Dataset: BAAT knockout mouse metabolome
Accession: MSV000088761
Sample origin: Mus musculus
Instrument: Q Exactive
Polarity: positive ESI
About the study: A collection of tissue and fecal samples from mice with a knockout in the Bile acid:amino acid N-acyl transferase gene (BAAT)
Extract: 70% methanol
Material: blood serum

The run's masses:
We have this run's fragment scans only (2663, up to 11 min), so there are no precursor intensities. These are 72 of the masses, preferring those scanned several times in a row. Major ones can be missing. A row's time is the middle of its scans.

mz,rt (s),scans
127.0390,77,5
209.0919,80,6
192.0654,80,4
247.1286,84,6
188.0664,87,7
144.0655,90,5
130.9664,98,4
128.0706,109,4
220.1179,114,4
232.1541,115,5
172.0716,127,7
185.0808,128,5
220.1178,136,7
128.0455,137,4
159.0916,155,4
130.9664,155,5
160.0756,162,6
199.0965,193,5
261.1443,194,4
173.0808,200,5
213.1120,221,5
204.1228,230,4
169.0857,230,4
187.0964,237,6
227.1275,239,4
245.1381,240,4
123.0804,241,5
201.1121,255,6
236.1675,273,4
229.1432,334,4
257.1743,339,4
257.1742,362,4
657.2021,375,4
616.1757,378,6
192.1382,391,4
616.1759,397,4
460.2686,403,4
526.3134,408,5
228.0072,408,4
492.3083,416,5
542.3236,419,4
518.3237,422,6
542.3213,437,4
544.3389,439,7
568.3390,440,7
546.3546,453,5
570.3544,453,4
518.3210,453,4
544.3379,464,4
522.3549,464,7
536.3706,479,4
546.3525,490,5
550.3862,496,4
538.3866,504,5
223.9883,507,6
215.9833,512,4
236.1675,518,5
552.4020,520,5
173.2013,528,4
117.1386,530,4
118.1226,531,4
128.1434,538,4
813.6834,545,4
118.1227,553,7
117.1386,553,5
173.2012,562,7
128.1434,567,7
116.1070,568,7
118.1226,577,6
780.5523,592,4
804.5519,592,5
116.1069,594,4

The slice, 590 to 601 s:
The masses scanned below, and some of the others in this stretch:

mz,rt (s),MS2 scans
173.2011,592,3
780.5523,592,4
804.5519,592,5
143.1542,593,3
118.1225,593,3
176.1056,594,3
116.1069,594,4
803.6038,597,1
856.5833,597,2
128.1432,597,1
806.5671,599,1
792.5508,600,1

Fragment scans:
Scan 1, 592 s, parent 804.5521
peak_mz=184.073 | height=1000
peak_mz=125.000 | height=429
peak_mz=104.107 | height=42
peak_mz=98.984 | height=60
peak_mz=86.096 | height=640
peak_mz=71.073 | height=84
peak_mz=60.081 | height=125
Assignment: Fragments are those of a phosphatidylcholine. Mass fits PC 38:7, C46H78NO8P, as [M+H]+.
Peaks: 60.081 C3H10N+ | 86.096 C5H12N+ | 98.984 H4O4P+ | 104.107 C5H14NO+ | 125.000 C2H6O4P+ | 184.073 C5H15NO4P+

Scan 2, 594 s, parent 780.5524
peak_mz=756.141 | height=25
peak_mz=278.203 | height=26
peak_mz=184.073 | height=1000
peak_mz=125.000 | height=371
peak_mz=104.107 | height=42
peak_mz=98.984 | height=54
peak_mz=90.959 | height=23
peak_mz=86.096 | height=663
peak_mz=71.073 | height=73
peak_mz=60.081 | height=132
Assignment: Lipid: PC 36:5 (C44H78NO8P, [M+H]+). Sum composition; the individual chains are not resolved.
Peaks: 60.081 C3H10N+ | 86.096 C5H12N+ | 98.984 H4O4P+ | 104.107 C5H14NO+ | 125.000 C2H6O4P+ | 184.073 C5H15NO4P+

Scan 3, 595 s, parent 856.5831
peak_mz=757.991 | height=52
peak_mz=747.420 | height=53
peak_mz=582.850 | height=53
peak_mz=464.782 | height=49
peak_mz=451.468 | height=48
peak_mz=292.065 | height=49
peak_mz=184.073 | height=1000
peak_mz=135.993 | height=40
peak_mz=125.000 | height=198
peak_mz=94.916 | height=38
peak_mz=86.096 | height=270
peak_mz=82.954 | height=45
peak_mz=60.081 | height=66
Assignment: Level 3: PC 42:9 | C50H82NO8P | [M+H]+.
Peaks: 60.081 C3H10N+ | 86.096 C5H12N+ | 125.000 C2H6O4P+ | 184.073 C5H15NO4P+

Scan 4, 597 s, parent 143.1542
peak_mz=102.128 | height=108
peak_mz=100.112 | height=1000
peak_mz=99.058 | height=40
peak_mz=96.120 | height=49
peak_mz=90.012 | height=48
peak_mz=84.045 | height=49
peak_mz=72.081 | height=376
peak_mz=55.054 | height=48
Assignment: The ion is C8H19N2+.
Peaks: 55.054 C4H7+ (C4H12N2 lost) | 72.081 C4H10N+ (C4H9N lost) | 100.112 C6H14N+ (C2H5N lost) | 102.128 C6H16N+ (C2H3N lost)

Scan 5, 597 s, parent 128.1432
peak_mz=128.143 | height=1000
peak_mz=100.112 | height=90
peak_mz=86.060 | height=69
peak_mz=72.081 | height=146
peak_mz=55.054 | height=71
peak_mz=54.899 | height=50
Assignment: The ion is C8H18N+.
Peaks: 55.054 C4H7+ (C4H11N lost) | 72.081 C4H10N+ (C4H8 lost) | 100.112 C6H14N+ (C2H4 lost) | 128.143 C8H18N+ (precursor)

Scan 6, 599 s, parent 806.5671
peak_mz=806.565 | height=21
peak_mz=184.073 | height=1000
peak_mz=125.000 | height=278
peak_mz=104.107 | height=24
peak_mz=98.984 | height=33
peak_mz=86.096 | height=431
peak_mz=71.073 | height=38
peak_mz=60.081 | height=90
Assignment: PC 38:6, C46H80NO8P, [M+H]+; phosphatidylcholine by its class-specific fragments.
Peaks: 60.081 C3H10N+ | 86.096 C5H12N+ | 125.000 C2H6O4P+ | 184.073 C5H15NO4P+ | 806.565 C46H81NO8P+ (precursor)

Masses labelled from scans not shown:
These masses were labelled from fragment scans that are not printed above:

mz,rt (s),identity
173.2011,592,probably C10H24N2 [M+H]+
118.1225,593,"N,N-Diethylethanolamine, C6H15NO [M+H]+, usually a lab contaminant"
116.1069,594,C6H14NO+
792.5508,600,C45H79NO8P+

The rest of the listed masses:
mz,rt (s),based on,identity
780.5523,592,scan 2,"PC 36:5, C44H78NO8P [M+H]+"
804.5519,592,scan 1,"PC 38:7, C46H78NO8P [M+H]+"
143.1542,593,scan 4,C8H19N2+
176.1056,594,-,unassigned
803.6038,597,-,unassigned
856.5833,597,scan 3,"PC 42:9, C50H82NO8P [M+H]+"
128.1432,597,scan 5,C8H18N+
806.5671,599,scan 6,"PC 38:6, C46H80NO8P [M+H]+"